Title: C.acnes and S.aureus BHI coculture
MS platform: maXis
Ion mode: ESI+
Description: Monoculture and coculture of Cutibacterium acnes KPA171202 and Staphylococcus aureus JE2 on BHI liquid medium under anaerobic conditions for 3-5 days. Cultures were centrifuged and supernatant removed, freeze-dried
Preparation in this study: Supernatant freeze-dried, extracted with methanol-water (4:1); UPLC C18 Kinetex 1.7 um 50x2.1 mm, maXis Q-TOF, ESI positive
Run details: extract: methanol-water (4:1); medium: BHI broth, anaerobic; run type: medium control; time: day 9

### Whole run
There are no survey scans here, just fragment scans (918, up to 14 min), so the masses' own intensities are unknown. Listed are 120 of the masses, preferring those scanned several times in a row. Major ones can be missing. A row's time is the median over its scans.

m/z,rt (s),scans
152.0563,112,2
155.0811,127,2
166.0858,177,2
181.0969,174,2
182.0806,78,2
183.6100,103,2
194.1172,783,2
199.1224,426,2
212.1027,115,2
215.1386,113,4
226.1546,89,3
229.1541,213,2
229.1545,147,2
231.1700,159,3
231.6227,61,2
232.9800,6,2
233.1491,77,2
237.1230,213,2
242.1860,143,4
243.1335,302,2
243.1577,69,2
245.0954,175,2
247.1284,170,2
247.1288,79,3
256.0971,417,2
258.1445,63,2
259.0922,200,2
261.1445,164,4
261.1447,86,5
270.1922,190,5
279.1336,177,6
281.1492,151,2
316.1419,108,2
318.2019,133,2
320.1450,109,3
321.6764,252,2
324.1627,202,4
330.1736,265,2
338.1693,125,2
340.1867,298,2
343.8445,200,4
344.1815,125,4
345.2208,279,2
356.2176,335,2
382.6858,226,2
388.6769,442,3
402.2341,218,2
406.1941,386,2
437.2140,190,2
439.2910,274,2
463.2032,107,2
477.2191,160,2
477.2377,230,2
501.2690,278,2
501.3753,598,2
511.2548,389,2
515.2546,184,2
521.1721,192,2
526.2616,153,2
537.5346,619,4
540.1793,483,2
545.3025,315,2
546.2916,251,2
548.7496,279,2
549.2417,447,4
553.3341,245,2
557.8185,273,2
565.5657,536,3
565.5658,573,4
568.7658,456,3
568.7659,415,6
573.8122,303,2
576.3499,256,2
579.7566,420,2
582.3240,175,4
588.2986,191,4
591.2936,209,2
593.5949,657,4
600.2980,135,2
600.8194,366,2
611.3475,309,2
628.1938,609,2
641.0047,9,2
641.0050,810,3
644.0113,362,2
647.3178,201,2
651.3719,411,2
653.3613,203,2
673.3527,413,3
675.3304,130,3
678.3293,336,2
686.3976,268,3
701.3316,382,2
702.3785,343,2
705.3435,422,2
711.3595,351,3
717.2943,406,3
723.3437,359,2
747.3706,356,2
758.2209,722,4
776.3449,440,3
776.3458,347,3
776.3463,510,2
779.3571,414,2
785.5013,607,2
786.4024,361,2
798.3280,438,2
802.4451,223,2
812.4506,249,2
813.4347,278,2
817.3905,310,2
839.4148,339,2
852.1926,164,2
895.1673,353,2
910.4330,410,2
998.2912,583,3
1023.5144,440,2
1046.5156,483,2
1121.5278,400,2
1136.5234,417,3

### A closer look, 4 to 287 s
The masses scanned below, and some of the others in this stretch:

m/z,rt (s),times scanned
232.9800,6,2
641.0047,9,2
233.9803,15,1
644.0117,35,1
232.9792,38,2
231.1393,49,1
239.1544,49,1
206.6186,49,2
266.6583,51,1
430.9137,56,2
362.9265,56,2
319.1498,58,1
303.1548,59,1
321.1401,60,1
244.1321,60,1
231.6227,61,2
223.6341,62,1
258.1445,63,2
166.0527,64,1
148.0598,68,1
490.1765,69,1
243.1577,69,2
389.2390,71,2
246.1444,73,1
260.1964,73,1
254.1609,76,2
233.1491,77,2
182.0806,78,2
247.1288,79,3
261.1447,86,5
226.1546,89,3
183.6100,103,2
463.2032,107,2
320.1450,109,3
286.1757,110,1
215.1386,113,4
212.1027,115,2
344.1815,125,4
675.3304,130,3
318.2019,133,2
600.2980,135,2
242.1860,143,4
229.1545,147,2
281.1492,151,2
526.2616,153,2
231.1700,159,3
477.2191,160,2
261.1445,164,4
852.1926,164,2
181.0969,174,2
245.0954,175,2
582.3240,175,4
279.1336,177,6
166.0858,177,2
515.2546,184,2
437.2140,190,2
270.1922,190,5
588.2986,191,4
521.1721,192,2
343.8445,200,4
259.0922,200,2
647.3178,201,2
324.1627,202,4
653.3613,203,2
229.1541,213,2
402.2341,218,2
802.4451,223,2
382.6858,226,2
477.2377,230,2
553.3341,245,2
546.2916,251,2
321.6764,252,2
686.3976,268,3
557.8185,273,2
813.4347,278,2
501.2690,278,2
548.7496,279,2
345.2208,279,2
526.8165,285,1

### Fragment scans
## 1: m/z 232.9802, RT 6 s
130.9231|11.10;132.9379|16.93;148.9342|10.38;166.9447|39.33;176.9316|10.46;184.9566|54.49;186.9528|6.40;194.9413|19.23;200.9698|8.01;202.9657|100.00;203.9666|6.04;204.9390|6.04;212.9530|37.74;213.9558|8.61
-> Reads as inorganic or metal-containing ion. Estimated probability 0.80.

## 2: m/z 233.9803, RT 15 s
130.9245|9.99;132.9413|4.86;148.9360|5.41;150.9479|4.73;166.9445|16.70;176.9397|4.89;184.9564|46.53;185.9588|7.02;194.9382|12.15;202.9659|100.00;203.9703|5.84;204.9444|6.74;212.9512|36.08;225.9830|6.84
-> Reads as inorganic or metal-containing ion. Estimated probability 0.80.

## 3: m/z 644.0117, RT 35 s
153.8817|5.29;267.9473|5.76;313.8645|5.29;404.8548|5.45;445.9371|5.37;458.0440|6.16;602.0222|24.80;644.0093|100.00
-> Reads as inorganic or metal-containing ion. Estimated probability 0.65.

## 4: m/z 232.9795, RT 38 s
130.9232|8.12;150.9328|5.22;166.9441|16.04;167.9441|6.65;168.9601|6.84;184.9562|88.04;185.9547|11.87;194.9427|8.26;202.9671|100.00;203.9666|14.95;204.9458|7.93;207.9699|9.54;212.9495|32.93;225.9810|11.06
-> Reads as inorganic or metal-containing ion. Estimated probability 0.80.

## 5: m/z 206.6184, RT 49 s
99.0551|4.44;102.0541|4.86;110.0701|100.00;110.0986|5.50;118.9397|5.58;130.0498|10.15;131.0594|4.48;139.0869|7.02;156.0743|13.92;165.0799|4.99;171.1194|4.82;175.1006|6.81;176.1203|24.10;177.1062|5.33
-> No annotation.

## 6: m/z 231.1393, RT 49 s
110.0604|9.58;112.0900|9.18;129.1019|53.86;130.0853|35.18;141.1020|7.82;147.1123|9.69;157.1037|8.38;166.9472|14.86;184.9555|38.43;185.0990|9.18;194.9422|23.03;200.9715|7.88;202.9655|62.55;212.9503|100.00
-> Unknown.

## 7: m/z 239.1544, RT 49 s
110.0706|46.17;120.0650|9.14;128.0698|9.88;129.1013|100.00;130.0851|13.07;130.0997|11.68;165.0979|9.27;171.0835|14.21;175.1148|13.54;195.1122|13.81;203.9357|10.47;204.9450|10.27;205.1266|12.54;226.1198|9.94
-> No confident match or formula.

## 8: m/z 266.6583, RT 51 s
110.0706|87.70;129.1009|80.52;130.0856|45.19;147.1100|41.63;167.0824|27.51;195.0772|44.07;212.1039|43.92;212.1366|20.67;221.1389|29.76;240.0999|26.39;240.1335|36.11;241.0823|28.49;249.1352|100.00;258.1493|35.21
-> No confident match or formula.

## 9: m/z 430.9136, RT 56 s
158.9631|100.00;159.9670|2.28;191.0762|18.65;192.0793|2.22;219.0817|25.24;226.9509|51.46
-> Reads as salt cluster ion. Estimated probability 0.95.

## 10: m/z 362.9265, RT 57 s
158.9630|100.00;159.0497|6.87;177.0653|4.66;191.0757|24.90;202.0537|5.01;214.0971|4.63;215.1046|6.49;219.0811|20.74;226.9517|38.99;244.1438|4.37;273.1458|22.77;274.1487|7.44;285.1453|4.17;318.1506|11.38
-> Best ion formula, uncertain: C11H6Cl3N4O2S+. Estimated probability 0.58.
Assigned peaks:
158.9630 = C6H3Cl2N+•

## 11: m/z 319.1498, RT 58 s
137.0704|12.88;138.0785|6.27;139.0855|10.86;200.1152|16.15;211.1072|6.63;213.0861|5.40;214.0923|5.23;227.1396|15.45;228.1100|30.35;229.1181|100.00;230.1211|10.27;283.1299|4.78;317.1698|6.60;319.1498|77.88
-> Candidate ion formulas, none certain: C13H23N2O7+, score 0.80. The first would be C13H22N2O7 as [M+H]+. If C13H23N2O7+: fragments: 229.1181 C10H17N2O4+, 213.0861 C9H13N2O4+, 211.1072 C10H15N2O3+, 139.0855 C7H11N2O+, 137.0704 C7H9N2O+. Mass differences fit C6H12O6 to 139.0855.

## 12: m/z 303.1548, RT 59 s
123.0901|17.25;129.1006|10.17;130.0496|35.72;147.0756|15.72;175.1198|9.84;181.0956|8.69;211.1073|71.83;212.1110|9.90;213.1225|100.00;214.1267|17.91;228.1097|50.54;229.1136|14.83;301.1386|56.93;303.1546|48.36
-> Candidate ion formulas, none certain: C13H23N2O6+, score 0.44. Small ions: 147.0756 C5H11N2O3+, 130.0496 C5H8NO3+.

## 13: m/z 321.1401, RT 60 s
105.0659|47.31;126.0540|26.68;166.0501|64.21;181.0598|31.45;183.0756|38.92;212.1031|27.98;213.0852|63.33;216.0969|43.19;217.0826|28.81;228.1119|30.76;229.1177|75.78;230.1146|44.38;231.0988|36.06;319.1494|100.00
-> Small ions: 105.0659 C3H9N2O2+.

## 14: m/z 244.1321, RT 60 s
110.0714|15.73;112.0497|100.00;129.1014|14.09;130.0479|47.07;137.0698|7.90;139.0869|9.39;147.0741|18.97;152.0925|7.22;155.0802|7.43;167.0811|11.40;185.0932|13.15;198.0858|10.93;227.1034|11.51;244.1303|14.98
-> Small ions: 152.0925 C6H10N5+.

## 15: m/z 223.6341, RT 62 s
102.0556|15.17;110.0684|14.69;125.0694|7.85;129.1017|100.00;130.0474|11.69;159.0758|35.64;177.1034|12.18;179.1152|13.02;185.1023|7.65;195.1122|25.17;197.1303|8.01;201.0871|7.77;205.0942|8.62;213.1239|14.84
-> No annotation.

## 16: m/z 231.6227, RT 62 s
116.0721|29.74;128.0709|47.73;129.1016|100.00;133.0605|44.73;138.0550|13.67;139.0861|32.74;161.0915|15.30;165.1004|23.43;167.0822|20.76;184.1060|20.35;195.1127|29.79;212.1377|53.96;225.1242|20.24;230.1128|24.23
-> Not annotated.

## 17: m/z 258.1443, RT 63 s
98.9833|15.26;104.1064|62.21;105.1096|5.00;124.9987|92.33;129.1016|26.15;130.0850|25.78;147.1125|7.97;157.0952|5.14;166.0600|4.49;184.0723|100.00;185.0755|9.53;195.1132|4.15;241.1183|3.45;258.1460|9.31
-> Mass differences fit C5H7NO3 to 129.1016. Small ions: 147.1125 C6H15N2O2+, 129.1016 C6H13N2O+, 104.1064 C5H14NO+. Often a marker: 104.1064 (choline); isomers are possible.

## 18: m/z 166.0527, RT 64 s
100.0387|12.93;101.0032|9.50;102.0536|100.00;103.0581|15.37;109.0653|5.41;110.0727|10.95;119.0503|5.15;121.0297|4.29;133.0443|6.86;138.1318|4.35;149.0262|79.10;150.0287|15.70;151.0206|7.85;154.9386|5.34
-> Best ion formula, uncertain: C5H12NO3S+. This spectrum alone may not be enough to confirm it. Estimated probability 0.71.
Candidates for C5H11NO3S [M+H]+, with the chance of each:
Methionine sulfoxide, C[S+]([O-])CCC(N)C(=O)O, p=0.33
not listed, p=0.67
Assigned peaks:
100.0387 = C4H6NO2+
102.0536 = C4H8NO2+ (CH4OS lost)
149.0262 = C5H9O3S+ (NH3 lost)

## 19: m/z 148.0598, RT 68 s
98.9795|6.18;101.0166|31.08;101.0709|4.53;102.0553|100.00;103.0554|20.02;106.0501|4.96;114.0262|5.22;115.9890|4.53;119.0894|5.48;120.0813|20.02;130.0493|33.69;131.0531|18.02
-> Tentatively glutamic acid, NC(CCC(=O)O)C(=O)O (C5H9NO4, [M+H]+). Estimated probability 0.55.
Candidates for C5H9NO4 [M+H]+, with the chance of each:
glutamic acid, NC(CCC(=O)O)C(=O)O, p=0.55
threo-beta-Methylaspartic acid, CC(C(=O)O)C(N)C(=O)O, p=0.18
5-Hydroxy-4-oxo-norvaline, NC(CC(=O)CO)C(=O)O, p=0.05
not listed, p=0.22
Assigned peaks:
102.0553 = C4H8NO2+ (CH2O2 lost)
106.0501 = C3H8NO3+ (C2H2O lost)
130.0493 = C5H8NO3+ (H2O lost)

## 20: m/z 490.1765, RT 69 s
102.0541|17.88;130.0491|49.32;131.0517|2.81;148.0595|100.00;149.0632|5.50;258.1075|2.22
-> Likely magnesium adduct ion: MgC17H30N4O11+. Estimated probability 0.56.

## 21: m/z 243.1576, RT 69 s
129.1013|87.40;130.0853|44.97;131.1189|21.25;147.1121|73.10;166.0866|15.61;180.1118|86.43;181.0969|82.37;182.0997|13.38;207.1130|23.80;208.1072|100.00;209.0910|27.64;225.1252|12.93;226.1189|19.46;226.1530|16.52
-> No confident match or formula.

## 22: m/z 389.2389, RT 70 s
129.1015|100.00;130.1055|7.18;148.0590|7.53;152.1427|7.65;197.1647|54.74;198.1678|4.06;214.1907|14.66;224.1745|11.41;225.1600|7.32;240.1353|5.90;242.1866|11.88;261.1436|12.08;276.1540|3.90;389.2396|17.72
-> C17H33N4O6+; most likely C17H32N4O6 as [M+H]+. No structure assigned. Estimated probability 0.99.
Candidates for C17H32N4O6 [M+H]+, with the chance of each:
Lys-Leu-Glu, CC(C)CC(NC(=O)C(N)CCCCN)C(=O)NC(CCC(=O)O)C(=O)O, p=0.08
Lys-Ile-Glu, CCC(C)C(NC(=O)C(N)CCCCN)C(=O)NC(CCC(=O)O)C(=O)O, p=0.06
not listed, p=0.86
Assigned peaks:
129.1015 = C6H13N2O+
148.0590 = C5H10NO4+
152.1427 = C10H18N+
197.1647 = C11H21N2O+ (C6H12N2O5 lost)
214.1907 = C11H24N3O+ (C6H9NO5 lost)
224.1745 = C12H22N3O+ (C5H11NO5 lost)
261.1436 = C11H21N2O5+ (C6H12N2O lost)
389.2396 = C17H33N4O6+ precursor

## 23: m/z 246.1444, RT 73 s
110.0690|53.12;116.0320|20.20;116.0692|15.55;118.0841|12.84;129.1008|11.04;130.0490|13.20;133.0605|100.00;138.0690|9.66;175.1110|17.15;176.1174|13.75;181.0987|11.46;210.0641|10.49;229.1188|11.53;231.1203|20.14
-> Best ion formula, uncertain: C10H20N3O4+. Estimated probability 0.60.
Assigned peaks:
116.0692 = C5H10NO2+ (C5H10N2O2 lost)
129.1008 = C6H13N2O+ (C4H7NO3 lost)
130.0490 = C5H8NO3+ (C5H12N2O lost)
133.0605 = C4H9N2O3+ (C6H11NO lost)

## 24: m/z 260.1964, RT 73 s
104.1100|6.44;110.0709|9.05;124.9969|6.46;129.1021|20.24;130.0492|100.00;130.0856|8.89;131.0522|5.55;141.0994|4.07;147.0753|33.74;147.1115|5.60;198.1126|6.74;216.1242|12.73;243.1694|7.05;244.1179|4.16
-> C12H26N3O3+; most likely C12H25N3O3 as [M+H]+. No structure assigned. Estimated probability 0.75.
Assigned peaks:
110.0709 = C5H8N3+
129.1021 = C6H13N2O+ (C6H13NO2 lost)
130.0492 = C5H8NO3+ (C7H18N2 lost)
130.0856 = C6H12NO2+ (C6H14N2O lost)
147.0753 = C5H11N2O3+ (C7H15N lost)
147.1115 = C6H15N2O2+ (C6H11NO lost)
243.1694 = C12H23N2O3+ (NH3 lost)

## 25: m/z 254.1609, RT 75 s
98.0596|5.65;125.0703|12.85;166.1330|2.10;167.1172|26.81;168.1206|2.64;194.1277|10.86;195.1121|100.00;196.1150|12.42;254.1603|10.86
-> [M+H]+ of C11H19N5O2; a weak lead is Verpacamide A, NC(N)=NCCCC1NC(=O)C2CCCN2C1=O or something close to it. Estimated probability 0.59.
Assigned peaks:
98.0596 = C5H8NO+ (C6H12N4O lost)
125.0703 = C6H9N2O+ (C5H11N3O lost)
167.1172 = C9H15N2O+ (C2H5N3O lost)
194.1277 = C10H16N3O+ (CH4N2O lost)
195.1121 = C10H15N2O2+ (CH5N3 lost)
254.1603 = C11H20N5O2+ precursor

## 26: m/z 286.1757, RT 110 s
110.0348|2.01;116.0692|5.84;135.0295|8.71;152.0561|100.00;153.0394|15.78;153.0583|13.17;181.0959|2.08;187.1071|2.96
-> Best ion formula, uncertain: C13H24N3O4+. This ion alone may not settle the call. Much of the strong signal is not assigned to this ion.

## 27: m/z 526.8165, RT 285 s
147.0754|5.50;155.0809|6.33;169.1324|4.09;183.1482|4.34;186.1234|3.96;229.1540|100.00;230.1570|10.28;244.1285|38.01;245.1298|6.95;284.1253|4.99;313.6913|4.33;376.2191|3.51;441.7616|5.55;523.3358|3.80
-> Small ions: 155.0809 C7H11N2O2+, 147.0754 C5H11N2O3+.

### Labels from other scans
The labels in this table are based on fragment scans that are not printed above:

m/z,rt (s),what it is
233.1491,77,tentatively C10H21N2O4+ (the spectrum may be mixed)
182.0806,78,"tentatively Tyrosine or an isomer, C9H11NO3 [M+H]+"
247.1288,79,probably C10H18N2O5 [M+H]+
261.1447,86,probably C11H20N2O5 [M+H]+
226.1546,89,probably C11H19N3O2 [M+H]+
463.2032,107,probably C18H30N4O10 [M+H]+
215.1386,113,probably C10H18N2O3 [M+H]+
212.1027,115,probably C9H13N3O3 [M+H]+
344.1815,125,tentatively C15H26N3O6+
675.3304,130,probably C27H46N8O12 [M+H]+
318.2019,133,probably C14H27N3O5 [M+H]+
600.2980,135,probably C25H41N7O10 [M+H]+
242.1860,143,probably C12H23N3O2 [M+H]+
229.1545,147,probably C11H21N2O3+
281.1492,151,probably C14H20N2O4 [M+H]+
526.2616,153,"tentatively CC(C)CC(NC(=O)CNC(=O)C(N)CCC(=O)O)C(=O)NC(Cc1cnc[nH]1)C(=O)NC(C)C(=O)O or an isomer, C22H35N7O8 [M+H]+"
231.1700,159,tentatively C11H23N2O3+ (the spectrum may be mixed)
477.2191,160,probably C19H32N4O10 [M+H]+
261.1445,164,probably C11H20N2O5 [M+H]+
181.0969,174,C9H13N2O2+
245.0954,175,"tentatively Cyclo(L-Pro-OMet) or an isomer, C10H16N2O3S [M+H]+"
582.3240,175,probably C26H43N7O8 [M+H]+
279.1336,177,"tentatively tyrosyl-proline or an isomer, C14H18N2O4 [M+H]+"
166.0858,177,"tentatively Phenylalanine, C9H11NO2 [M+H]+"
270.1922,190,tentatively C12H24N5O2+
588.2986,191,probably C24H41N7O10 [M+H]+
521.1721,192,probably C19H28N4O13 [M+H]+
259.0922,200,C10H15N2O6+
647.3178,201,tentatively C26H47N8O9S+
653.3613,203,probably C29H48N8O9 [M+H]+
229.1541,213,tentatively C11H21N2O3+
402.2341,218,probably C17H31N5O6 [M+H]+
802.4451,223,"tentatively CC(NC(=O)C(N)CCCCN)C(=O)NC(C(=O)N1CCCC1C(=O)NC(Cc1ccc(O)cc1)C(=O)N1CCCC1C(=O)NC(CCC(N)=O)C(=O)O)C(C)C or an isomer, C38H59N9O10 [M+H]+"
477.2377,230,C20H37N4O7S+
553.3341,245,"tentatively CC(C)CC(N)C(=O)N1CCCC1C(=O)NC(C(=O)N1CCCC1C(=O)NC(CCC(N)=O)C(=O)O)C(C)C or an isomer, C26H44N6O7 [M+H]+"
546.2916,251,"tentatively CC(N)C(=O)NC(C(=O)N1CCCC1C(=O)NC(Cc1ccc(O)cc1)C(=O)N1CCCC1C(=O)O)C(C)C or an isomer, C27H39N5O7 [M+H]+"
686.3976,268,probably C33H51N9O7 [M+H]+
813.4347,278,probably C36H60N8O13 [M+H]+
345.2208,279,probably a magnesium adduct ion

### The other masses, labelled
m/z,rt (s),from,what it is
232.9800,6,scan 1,probably an inorganic or metal-containing ion
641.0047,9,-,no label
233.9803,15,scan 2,probably an inorganic or metal-containing ion
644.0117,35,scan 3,probably an inorganic or metal-containing ion
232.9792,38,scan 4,probably an inorganic or metal-containing ion
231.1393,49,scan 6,no label
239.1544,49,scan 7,no label
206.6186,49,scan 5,no label
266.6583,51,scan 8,no label
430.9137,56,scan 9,probably a salt cluster ion
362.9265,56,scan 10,tentatively C11H6Cl3N4O2S+
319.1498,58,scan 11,no label
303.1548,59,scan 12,no label
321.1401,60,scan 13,no label
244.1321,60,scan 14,no label
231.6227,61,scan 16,no label
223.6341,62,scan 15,no label
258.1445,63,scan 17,no label
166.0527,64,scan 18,tentatively C5H12NO3S+
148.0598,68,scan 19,"tentatively glutamic acid, C5H9NO4 [M+H]+"
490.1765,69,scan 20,probably a magnesium adduct ion
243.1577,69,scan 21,no label
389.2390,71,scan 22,probably C17H32N4O6 [M+H]+
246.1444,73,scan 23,tentatively C10H20N3O4+
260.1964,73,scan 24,probably C12H25N3O3 [M+H]+
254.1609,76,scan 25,"tentatively Verpacamide A or an isomer, C11H19N5O2 [M+H]+"
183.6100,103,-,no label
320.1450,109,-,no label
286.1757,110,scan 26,tentatively C13H24N3O4+ (the spectrum may be mixed)
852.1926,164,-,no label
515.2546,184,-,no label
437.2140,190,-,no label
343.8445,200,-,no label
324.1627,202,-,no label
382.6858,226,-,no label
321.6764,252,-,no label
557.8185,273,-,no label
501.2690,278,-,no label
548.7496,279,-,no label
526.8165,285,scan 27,no label